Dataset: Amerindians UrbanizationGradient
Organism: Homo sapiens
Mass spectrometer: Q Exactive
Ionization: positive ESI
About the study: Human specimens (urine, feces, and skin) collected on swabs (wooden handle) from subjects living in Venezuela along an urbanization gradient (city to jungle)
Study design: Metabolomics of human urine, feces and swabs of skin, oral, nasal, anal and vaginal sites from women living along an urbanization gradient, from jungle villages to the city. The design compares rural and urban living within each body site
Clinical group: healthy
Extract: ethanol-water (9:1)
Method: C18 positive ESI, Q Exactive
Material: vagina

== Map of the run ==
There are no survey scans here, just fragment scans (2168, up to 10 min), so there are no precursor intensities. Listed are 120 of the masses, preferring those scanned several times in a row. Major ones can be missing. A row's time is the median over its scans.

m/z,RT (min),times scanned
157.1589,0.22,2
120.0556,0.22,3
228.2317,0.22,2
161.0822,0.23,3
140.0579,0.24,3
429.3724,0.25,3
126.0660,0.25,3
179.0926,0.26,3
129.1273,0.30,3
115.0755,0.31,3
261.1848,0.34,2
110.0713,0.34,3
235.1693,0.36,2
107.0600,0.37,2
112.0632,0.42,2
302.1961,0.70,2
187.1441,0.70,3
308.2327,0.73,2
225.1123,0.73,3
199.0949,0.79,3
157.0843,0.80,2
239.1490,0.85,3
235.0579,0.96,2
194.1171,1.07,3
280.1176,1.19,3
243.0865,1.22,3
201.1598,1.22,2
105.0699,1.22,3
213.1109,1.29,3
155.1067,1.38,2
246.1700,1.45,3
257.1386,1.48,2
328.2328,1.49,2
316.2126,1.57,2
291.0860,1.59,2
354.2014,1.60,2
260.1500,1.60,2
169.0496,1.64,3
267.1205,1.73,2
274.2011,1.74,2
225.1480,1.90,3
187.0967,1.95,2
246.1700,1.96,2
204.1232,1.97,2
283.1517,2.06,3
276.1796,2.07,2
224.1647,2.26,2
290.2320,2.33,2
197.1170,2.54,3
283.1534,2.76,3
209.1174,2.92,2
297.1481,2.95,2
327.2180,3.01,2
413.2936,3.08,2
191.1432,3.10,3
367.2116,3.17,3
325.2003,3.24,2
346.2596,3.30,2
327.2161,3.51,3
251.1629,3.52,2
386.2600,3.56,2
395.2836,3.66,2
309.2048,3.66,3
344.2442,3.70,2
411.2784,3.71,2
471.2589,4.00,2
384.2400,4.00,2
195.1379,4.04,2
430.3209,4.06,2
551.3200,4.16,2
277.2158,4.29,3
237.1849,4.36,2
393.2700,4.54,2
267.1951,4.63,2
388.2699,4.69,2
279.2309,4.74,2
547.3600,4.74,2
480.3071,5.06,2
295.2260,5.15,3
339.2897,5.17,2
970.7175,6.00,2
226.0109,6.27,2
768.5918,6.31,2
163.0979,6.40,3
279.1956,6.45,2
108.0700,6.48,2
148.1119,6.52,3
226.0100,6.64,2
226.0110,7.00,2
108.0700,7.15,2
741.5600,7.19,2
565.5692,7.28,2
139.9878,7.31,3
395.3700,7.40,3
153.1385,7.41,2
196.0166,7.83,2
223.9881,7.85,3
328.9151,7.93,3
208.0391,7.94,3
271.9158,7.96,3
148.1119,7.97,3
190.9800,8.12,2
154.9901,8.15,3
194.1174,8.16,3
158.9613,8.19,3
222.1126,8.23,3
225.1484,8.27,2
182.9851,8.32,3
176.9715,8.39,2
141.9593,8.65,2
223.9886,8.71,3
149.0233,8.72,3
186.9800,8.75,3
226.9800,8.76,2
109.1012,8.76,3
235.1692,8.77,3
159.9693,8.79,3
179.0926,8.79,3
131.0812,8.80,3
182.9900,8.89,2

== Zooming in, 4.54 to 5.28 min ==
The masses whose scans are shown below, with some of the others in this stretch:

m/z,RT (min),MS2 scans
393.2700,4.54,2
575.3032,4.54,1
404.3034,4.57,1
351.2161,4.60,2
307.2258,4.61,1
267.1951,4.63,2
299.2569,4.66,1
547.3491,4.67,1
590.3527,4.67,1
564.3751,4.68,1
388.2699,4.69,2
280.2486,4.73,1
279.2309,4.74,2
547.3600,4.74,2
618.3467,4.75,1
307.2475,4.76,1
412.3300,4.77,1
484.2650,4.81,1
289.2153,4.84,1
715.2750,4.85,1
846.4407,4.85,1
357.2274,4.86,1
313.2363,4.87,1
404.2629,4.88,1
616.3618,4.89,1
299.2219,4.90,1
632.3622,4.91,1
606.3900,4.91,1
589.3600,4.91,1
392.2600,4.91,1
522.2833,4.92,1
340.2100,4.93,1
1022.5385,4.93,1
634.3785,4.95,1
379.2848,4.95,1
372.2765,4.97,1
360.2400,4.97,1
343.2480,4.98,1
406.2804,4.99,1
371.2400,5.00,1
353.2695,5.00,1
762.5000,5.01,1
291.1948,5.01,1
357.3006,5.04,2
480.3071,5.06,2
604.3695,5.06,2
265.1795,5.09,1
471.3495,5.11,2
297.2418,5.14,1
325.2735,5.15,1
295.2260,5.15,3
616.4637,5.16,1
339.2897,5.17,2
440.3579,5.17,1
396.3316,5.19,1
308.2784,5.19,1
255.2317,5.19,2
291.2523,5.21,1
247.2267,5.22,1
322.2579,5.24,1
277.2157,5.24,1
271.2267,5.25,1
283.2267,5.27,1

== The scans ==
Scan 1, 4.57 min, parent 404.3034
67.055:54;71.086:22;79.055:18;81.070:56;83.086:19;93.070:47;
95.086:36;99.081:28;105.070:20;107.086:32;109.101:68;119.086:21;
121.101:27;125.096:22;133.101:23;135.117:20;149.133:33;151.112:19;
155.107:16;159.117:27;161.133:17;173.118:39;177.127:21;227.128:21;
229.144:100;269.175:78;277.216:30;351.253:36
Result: Ion C21H42NO6+, likely [M+NH4]+ of C21H38O6; structure open.
Assigned peaks: 351.253: C21H35O4+ (loss of 2 H2O + NH3); 277.216: C18H29O2+; 229.144: C12H21O4+; 177.127: C12H17O+; 173.118: C9H17O3+; 161.133: C12H17+; 159.117: C12H15+; 155.107: C9H15O2+; 151.112: C10H15O+; 149.133: C11H17+; 135.117: C10H15+; 119.086: C9H11+; 109.101: C8H13+; 107.086: C8H11+; 105.070: C8H9+; 99.081: C6H11O+; 95.086: C7H11+; 93.070: C7H9+; 83.086: C6H11+; 81.070: C6H9+; 79.055: C6H7+; 71.086: C5H11+; 67.055: C5H7+

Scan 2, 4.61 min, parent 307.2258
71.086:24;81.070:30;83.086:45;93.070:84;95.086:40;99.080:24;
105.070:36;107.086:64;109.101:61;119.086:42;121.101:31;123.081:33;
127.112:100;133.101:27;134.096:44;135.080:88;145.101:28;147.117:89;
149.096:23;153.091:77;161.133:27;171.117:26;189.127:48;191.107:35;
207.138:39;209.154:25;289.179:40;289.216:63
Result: Composition C19H31O3+; not identified further.
Assigned peaks: 289.216: C19H29O2+ (loss of H2O); 209.154: C13H21O2+ (loss of C6H10O); 207.138: C13H19O2+; 191.107: C12H15O2+; 189.127: C13H17O+; 161.133: C12H17+; 153.091: C9H13O2+; 149.096: C10H13O+; 147.117: C11H15+; 145.101: C11H13+; 135.080: C9H11O+; 127.112: C8H15O+; 119.086: C9H11+; 109.101: C8H13+; 107.086: C8H11+; 105.070: C8H9+; 99.080: C6H11O+; 95.086: C7H11+; 93.070: C7H9+; 83.086: C6H11+; 81.070: C6H9+; 71.086: C5H11+

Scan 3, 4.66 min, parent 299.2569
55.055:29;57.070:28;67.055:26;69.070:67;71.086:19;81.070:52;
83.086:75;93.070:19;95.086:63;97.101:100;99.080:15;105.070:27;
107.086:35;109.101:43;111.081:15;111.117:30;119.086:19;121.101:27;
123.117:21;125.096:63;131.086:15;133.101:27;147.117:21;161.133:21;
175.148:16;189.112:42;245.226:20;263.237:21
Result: Level 3: related to FA 18:2, with +H2O (+18.0106 Da). That gives C18H35O3+. Reads as water added: a hydrated form, or a less dehydrated ion of the same compound. Treat the relationship as a lead only.
Assigned peaks: 263.237: C18H31O+ (loss of 2 H2O); 245.226: C18H29+ (loss of 3 H2O); 161.133: C12H17+; 147.117: C11H15+; 123.117: C9H15+; 119.086: C9H11+; 111.117: C8H15+; 111.081: C7H11O+; 109.101: C8H13+; 107.086: C8H11+; 105.070: C8H9+; 99.080: C6H11O+; 97.101: C7H13+; 95.086: C7H11+; 93.070: C7H9+; 83.086: C6H11+; 81.070: C6H9+; 71.086: C5H11+; 69.070: C5H9+; 67.055: C5H7+; 57.070: C4H9+

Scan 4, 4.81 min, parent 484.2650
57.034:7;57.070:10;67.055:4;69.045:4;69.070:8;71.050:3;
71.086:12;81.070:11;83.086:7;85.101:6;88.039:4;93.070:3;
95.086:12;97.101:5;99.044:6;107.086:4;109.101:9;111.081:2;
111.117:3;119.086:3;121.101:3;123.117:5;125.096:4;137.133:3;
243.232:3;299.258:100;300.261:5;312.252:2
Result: Composition C21H43NO9P+; not identified further. Class: Glycerophospholipids.
Assigned peaks: 299.258: C18H35O3+; 123.117: C9H15+; 109.101: C8H13+; 107.086: C8H11+; 99.044: C5H7O2+; 97.101: C7H13+; 95.086: C7H11+; 85.101: C6H13+; 83.086: C6H11+; 81.070: C6H9+; 71.086: C5H11+; 69.070: C5H9+; 57.070: C4H9+; 57.034: C3H5O+

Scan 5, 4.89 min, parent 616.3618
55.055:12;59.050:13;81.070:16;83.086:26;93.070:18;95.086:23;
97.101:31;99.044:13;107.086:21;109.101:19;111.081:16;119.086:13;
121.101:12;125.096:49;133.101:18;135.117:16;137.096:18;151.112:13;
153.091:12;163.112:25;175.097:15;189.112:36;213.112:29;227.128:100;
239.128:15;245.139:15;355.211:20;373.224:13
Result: Fragments with one fitting formula: 135.117 C10H15+, 119.086 C9H11+, 109.101 C8H13+, 107.086 C8H11+, 97.101 C7H13+, 95.086 C7H11+, 93.070 C7H9+, 83.086 C6H11+, 81.070 C6H9+, 59.050 C3H7O+, 55.055 C4H7+. Candidate ion formulas, none certain: C31H55NO9P+ 0.30; C38H50NO6+ 0.22.

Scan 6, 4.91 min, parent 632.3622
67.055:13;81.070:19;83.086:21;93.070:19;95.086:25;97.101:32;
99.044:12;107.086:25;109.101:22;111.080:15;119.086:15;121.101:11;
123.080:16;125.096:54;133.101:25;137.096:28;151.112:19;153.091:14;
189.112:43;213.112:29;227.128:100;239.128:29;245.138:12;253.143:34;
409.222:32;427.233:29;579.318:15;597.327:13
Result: Neutral losses: H2O + NH3 to 597.327. Fragments with one fitting formula: 119.086 C9H11+, 109.101 C8H13+, 107.086 C8H11+, 97.101 C7H13+, 95.086 C7H11+, 93.070 C7H9+, 83.086 C6H11+, 81.070 C6H9+, 67.055 C5H7+. Candidate ion formulas, none certain: C31H54NO12+ 0.18.

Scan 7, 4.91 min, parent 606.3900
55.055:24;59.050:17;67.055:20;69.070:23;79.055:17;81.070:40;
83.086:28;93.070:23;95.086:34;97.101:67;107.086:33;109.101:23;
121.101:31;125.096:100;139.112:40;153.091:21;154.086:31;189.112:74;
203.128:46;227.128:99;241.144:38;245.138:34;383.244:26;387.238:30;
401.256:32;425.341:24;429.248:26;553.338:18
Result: Fragments with one fitting formula: 109.101 C8H13+, 107.086 C8H11+, 97.101 C7H13+, 95.086 C7H11+, 93.070 C7H9+, 83.086 C6H11+, 81.070 C6H9+, 79.055 C6H7+, 69.070 C5H9+, 67.055 C5H7+, 59.050 C3H7O+, 55.055 C4H7+. Candidate ion formulas, none certain: C36H52N3O5+ 0.14.

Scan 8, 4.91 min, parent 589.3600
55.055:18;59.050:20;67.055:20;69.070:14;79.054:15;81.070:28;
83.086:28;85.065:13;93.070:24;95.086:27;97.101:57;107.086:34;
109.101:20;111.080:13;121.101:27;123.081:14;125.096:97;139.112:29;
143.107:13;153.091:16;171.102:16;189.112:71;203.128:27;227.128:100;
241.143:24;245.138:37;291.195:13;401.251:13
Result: Best ion formula, uncertain: C30H53O11+.
Assigned peaks: 291.195: C18H27O3+; 245.138: C12H21O5+; 241.143: C13H21O4+; 227.128: C12H19O4+; 203.128: C10H19O4+; 189.112: C9H17O4+; 171.102: C9H15O3+; 153.091: C9H13O2+; 143.107: C8H15O2+; 139.112: C9H15O+; 111.080: C7H11O+; 109.101: C8H13+; 107.086: C8H11+; 97.101: C7H13+; 95.086: C7H11+; 93.070: C7H9+; 85.065: C5H9O+; 83.086: C6H11+; 81.070: C6H9+; 79.054: C6H7+; 69.070: C5H9+; 67.055: C5H7+; 59.050: C3H7O+; 55.055: C4H7+

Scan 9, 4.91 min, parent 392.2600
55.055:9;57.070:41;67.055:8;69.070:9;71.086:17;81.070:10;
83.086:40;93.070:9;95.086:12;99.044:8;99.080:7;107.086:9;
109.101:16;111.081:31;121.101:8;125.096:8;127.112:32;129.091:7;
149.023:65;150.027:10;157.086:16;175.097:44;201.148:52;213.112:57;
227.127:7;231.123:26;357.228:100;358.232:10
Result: Fragments with one fitting formula: 157.086 C8H13O3+, 129.091 C7H13O2+, 109.101 C8H13+, 107.086 C8H11+, 95.086 C7H11+, 93.070 C7H9+, 83.086 C6H11+, 81.070 C6H9+, 71.086 C5H11+, 69.070 C5H9+, 67.055 C5H7+, 57.070 C4H9+, 55.055 C4H7+.

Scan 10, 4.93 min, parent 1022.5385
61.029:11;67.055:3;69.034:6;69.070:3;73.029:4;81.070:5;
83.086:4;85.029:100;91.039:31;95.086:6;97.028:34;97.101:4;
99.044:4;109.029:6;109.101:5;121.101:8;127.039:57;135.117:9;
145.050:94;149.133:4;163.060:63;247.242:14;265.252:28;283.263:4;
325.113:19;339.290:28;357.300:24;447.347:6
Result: Fragments with one fitting formula: 135.117 C10H15+, 109.101 C8H13+, 95.086 C7H11+, 91.039 C3H7O3+, 85.029 C4H5O2+, 81.070 C6H9+, 69.034 C4H5O+, 61.029 C2H5O2+.

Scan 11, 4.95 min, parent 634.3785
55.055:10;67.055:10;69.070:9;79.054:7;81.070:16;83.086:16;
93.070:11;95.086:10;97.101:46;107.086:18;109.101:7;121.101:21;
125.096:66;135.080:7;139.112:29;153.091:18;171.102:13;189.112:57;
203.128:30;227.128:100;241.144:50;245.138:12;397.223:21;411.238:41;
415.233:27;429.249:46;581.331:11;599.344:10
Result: Best ion formula, uncertain: C31H56NO12+.
Assigned peaks: 599.344: C31H51O11+ (loss of H2O + NH3); 581.331: C31H49O10+ (loss of 2 H2O + NH3); 429.249: C22H37O8+; 415.233: C21H35O8+; 411.238: C22H35O7+; 397.223: C21H33O7+; 245.138: C12H21O5+; 241.144: C13H21O4+; 227.128: C12H19O4+; 203.128: C10H19O4+; 189.112: C9H17O4+; 171.102: C9H15O3+; 153.091: C9H13O2+; 139.112: C9H15O+; 135.080: C9H11O+; 109.101: C8H13+; 107.086: C8H11+; 97.101: C7H13+; 95.086: C7H11+; 93.070: C7H9+; 83.086: C6H11+; 81.070: C6H9+; 79.054: C6H7+; 69.070: C5H9+; 67.055: C5H7+; 55.055: C4H7+

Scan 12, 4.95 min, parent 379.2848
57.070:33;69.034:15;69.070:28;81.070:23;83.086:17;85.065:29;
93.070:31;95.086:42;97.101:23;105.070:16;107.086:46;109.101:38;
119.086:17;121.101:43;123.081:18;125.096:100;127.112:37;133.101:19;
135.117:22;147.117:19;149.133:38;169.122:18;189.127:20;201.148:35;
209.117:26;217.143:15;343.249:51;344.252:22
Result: Best ion formula, uncertain: C23H39O4+. This scan alone may not settle the call.
Assigned peaks: 217.143: C11H21O4+; 209.117: C12H17O3+; 201.148: C11H21O3+; 189.127: C13H17O+; 169.122: C10H17O2+; 149.133: C11H17+; 147.117: C11H15+; 135.117: C10H15+; 127.112: C8H15O+; 119.086: C9H11+; 109.101: C8H13+; 107.086: C8H11+; 105.070: C8H9+; 97.101: C7H13+; 95.086: C7H11+; 93.070: C7H9+; 85.065: C5H9O+; 83.086: C6H11+; 81.070: C6H9+; 69.070: C5H9+; 69.034: C4H5O+; 57.070: C4H9+

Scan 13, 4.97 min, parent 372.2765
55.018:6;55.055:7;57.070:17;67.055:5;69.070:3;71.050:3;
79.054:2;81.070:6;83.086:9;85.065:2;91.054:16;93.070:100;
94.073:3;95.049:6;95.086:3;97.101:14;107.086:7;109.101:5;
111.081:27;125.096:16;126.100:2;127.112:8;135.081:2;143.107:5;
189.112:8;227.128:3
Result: Ion C20H38NO5+, likely [M+NH4]+ of C20H34O5; structure open.
Assigned peaks: 189.112: C9H17O4+; 143.107: C8H15O2+; 127.112: C8H15O+; 111.081: C7H11O+; 109.101: C8H13+; 107.086: C8H11+; 97.101: C7H13+; 95.049: C6H7O+; 93.070: C7H9+; 91.054: C7H7+; 83.086: C6H11+; 81.070: C6H9+; 67.055: C5H7+; 57.070: C4H9+; 55.055: C4H7+; 55.018: C3H3O+

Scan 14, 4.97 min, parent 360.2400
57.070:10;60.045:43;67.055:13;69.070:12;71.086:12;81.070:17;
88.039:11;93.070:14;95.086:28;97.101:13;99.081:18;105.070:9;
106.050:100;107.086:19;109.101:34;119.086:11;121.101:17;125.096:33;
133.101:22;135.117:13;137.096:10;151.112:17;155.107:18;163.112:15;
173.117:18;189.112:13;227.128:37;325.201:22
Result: Ion C18H34NO6+, likely [M+H]+ of C18H33NO6; structure open.
Candidates for C18H33NO6 [M+H]+, with the chance of each: 0.13 O=C(O)CCCCCCCCCCCCCC(=O)NC(CO)C(=O)O (in silico); 0.87 other
Assigned peaks: 325.201: C18H29O5+ (loss of H2O + NH3); 227.128: C12H19O4+; 189.112: C9H17O4+; 173.117: C9H17O3+; 163.112: C11H15O+; 155.107: C9H15O2+; 151.112: C10H15O+; 137.096: C9H13O+; 135.117: C10H15+; 119.086: C9H11+; 109.101: C8H13+; 107.086: C8H11+; 106.050: C3H8NO3+; 105.070: C8H9+; 99.081: C6H11O+; 97.101: C7H13+; 95.086: C7H11+; 93.070: C7H9+; 88.039: C3H6NO2+; 81.070: C6H9+; 71.086: C5H11+; 69.070: C5H9+; 67.055: C5H7+; 60.045: C2H6NO+; 57.070: C4H9+

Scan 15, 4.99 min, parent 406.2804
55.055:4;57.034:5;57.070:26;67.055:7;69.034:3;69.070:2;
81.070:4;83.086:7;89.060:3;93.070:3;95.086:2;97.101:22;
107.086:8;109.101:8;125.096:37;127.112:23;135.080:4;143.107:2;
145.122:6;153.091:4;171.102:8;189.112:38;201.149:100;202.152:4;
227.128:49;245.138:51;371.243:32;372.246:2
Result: Best ion formula, uncertain: C20H40NO7+.
Assigned peaks: 371.243: C20H35O6+ (loss of H2O + NH3); 245.138: C12H21O5+; 201.149: C11H21O3+; 189.112: C9H17O4+; 171.102: C9H15O3+; 145.122: C8H17O2+; 135.080: C9H11O+; 127.112: C8H15O+; 109.101: C8H13+; 107.086: C8H11+; 97.101: C7H13+; 83.086: C6H11+; 67.055: C5H7+; 57.070: C4H9+; 57.034: C3H5O+; 55.055: C4H7+

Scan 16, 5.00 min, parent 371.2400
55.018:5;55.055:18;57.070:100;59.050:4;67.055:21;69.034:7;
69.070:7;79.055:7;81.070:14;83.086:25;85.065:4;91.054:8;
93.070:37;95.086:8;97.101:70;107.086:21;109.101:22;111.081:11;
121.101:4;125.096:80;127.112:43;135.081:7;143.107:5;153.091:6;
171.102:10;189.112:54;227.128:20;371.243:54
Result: Best ion formula, uncertain: C20H35O6+.
Assigned peaks: 371.243: C20H35O6+ (precursor); 227.128: C12H19O4+; 189.112: C9H17O4+; 171.102: C9H15O3+; 153.091: C9H13O2+; 143.107: C8H15O2+; 135.081: C9H11O+; 127.112: C8H15O+; 111.081: C7H11O+; 109.101: C8H13+; 107.086: C8H11+; 97.101: C7H13+; 95.086: C7H11+; 93.070: C7H9+; 91.054: C7H7+; 85.065: C5H9O+; 83.086: C6H11+; 81.070: C6H9+; 79.055: C6H7+; 69.070: C5H9+; 69.034: C4H5O+; 67.055: C5H7+; 59.050: C3H7O+; 57.070: C4H9+; 55.055: C4H7+; 55.018: C3H3O+

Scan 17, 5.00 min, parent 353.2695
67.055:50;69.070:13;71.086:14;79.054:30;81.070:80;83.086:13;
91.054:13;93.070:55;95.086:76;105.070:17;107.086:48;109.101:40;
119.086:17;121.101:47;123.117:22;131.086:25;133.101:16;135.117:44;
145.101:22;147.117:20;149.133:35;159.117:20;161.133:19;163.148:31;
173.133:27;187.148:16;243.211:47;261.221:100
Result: A weak lead: MG 18:3, C21H36O4, [M+H]+.
Assigned peaks: 261.221: C18H29O+ (loss of C3H8O3); 243.211: C18H27+; 187.148: C14H19+; 173.133: C13H17+; 163.148: C12H19+; 161.133: C12H17+; 159.117: C12H15+; 149.133: C11H17+; 147.117: C11H15+; 145.101: C11H13+; 135.117: C10H15+; 131.086: C10H11+; 123.117: C9H15+; 119.086: C9H11+; 109.101: C8H13+; 107.086: C8H11+; 105.070: C8H9+; 95.086: C7H11+; 93.070: C7H9+; 91.054: C7H7+; 83.086: C6H11+; 81.070: C6H9+; 79.054: C6H7+; 71.086: C5H11+; 69.070: C5H9+; 67.055: C5H7+

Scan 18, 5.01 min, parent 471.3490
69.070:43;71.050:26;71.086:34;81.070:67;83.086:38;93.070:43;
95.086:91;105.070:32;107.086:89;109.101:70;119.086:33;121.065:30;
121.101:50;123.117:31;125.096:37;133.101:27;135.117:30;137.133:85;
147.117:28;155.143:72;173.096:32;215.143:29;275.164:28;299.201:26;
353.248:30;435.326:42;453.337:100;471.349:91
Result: Ion C30H47O4+, likely [M+H]+ of C30H46O4; structure open.
Candidates for C30H46O4 [M+H]+, with the chance of each: 0.11 CC(C)C(=O)CCC(C)C1CCC2(C)C3=C(C(=O)CC12C)C1(C)CCC(O)C(C)(C)C1CC3=O; 0.04 11-Keto-beta-boswellic acid, CC1CCC2(C)CCC3(C)C(=CC(=O)C4C5(C)CCC(O)C(C)(C(=O)O)C5CCC43C)C2C1C; 0.85 other
Assigned peaks: 471.349: C30H47O4+ (precursor); 453.337: C30H45O3+ (loss of H2O); 435.326: C30H43O2+ (loss of 2 H2O); 353.248: C24H33O2+; 299.201: C20H27O2+; 275.164: C17H23O3+; 215.143: C15H19O+; 173.096: C12H13O+; 155.143: C10H19O+; 147.117: C11H15+; 137.133: C10H17+; 135.117: C10H15+; 123.117: C9H15+; 121.065: C8H9O+; 119.086: C9H11+; 109.101: C8H13+; 107.086: C8H11+; 105.070: C8H9+; 95.086: C7H11+; 93.070: C7H9+; 83.086: C6H11+; 81.070: C6H9+; 71.086: C5H11+; 71.050: C4H7O+; 69.070: C5H9+

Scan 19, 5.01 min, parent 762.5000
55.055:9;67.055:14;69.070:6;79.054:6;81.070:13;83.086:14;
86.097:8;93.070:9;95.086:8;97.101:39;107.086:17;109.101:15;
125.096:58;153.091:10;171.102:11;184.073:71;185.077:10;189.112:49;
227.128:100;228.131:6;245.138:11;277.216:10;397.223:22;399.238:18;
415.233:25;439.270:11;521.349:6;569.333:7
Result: Fragments with one fitting formula: 171.102 C9H15O3+, 109.101 C8H13+, 107.086 C8H11+, 97.101 C7H13+, 95.086 C7H11+, 93.070 C7H9+, 86.097 C5H12N+, 83.086 C6H11+, 81.070 C6H9+, 79.054 C6H7+, 69.070 C5H9+, 67.055 C5H7+, 55.055 C4H7+.

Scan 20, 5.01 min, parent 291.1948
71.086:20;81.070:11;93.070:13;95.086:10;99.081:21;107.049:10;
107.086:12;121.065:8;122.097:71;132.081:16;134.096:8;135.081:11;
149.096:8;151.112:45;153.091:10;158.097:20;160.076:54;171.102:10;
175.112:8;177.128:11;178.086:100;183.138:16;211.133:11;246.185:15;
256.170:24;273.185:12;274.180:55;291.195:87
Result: Composition C18H27O3+; not identified further. This scan alone may not settle the call. Some main peaks are unassigned, so the spectrum may be mixed.

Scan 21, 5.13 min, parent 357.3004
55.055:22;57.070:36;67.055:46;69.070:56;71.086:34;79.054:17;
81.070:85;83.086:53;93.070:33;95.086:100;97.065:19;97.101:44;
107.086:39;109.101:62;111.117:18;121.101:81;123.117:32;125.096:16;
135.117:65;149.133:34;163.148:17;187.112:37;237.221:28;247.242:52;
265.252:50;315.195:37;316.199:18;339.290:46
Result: Lipid MG 18:1 (C21H40O4, [M+H]+); chains and positions are not fixed.
Assigned peaks: 339.290: C21H39O3+ (loss of H2O); 265.252: C18H33O+ (loss of C3H8O3); 247.242: C18H31+; 237.221: C16H29O+; 163.148: C12H19+; 149.133: C11H17+; 135.117: C10H15+; 123.117: C9H15+; 111.117: C8H15+; 109.101: C8H13+; 107.086: C8H11+; 97.101: C7H13+; 97.065: C6H9O+; 95.086: C7H11+; 93.070: C7H9+; 83.086: C6H11+; 81.070: C6H9+; 79.054: C6H7+; 71.086: C5H11+; 69.070: C5H9+; 67.055: C5H7+; 57.070: C4H9+; 55.055: C4H7+

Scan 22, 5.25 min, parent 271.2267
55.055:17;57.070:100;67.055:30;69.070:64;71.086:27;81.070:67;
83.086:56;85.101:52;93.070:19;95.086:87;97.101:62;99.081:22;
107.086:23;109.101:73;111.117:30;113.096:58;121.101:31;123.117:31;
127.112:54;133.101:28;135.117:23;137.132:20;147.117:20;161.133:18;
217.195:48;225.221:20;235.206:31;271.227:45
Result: Level 3: related to FA 16:1, with +O (+15.9949 Da). So [M+H]+ of C16H30O3. Suggests an extra oxygen (hydroxylated or oxidized form). The formula is firmer than the structure.
Assigned peaks: 271.227: C16H31O3+ (precursor); 235.206: C16H27O+ (loss of 2 H2O); 137.132: C10H17+; 135.117: C10H15+; 127.112: C8H15O+; 123.117: C9H15+; 113.096: C7H13O+; 111.117: C8H15+; 109.101: C8H13+; 107.086: C8H11+; 99.081: C6H11O+; 97.101: C7H13+; 95.086: C7H11+; 93.070: C7H9+; 85.101: C6H13+; 83.086: C6H11+; 81.070: C6H9+; 71.086: C5H11+; 69.070: C5H9+; 67.055: C5H7+; 57.070: C4H9+; 55.055: C4H7+

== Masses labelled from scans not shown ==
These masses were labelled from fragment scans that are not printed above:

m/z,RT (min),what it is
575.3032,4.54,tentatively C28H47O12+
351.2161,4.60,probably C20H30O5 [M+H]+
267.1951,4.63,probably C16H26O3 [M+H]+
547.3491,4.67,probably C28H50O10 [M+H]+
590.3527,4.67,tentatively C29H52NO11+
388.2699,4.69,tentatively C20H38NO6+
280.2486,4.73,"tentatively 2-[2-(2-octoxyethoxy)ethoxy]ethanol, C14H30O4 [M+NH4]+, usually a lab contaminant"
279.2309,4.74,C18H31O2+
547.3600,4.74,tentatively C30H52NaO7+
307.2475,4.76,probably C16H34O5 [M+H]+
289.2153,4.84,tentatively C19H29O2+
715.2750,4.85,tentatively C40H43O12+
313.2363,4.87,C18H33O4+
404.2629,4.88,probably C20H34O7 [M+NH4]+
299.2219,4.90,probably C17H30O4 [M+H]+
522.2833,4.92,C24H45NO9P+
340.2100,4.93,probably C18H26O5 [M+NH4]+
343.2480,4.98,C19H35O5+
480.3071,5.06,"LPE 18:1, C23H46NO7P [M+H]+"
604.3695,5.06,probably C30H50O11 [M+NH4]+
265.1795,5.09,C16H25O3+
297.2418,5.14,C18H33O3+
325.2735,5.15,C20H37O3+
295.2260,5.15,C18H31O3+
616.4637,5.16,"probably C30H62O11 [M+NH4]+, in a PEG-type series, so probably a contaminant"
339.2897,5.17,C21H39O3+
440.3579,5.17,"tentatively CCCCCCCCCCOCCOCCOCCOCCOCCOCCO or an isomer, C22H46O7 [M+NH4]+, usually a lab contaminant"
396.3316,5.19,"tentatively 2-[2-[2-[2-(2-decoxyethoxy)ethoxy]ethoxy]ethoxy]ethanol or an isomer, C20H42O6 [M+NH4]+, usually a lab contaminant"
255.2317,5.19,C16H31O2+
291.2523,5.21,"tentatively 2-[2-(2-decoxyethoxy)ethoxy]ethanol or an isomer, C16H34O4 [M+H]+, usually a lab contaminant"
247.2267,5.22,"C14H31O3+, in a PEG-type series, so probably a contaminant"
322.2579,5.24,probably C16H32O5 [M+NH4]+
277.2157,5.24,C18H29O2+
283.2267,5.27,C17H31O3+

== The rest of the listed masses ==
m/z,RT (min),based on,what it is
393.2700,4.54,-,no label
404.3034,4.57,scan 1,probably C21H38O6 [M+NH4]+
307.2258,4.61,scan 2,C19H31O3+
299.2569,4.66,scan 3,C18H35O3+
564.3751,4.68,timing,probably [M+NH4]+ of the molecule that gives 547.3491 (C28H50O10)
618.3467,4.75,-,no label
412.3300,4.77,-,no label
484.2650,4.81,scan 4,C21H43NO9P+
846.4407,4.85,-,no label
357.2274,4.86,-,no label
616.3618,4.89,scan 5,no label
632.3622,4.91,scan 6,no label
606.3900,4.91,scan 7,no label
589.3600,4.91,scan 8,tentatively C30H53O11+
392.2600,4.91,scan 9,no label
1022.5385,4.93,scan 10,no label
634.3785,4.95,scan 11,tentatively C31H56NO12+
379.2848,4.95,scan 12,tentatively C23H39O4+
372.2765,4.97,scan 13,probably C20H34O5 [M+NH4]+
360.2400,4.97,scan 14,probably C18H33NO6 [M+H]+
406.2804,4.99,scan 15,tentatively C20H40NO7+
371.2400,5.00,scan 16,tentatively C20H35O6+
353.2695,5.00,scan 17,"tentatively MG 18:3, C21H36O4 [M+H]+"
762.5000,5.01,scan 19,no label
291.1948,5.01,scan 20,probably C18H27O3+ (the spectrum may be mixed)
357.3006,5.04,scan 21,"MG 18:1, C21H40O4 [M+H]+"
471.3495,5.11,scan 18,probably C30H46O4 [M+H]+
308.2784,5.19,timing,"probably [M+NH4]+ of the molecule that gives 291.2523 (tentatively 2-[2-(2-decoxyethoxy)ethoxy]ethanol or an isomer), usually a lab contaminant"
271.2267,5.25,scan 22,probably C16H30O3 [M+H]+

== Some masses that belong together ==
- At 4.67 min, 2 masses probably come from one molecule, C28H50O10: 547.3491 [M+H]+ and 564.3751 [M+NH4]+.
- At 5.21 min, 2 masses probably come from one molecule, tentatively 2-[2-(2-decoxyethoxy)ethoxy]ethanol or an isomer (C16H34O4), usually a lab contaminant: 291.2523 [M+H]+ and 308.2784 [M+NH4]+.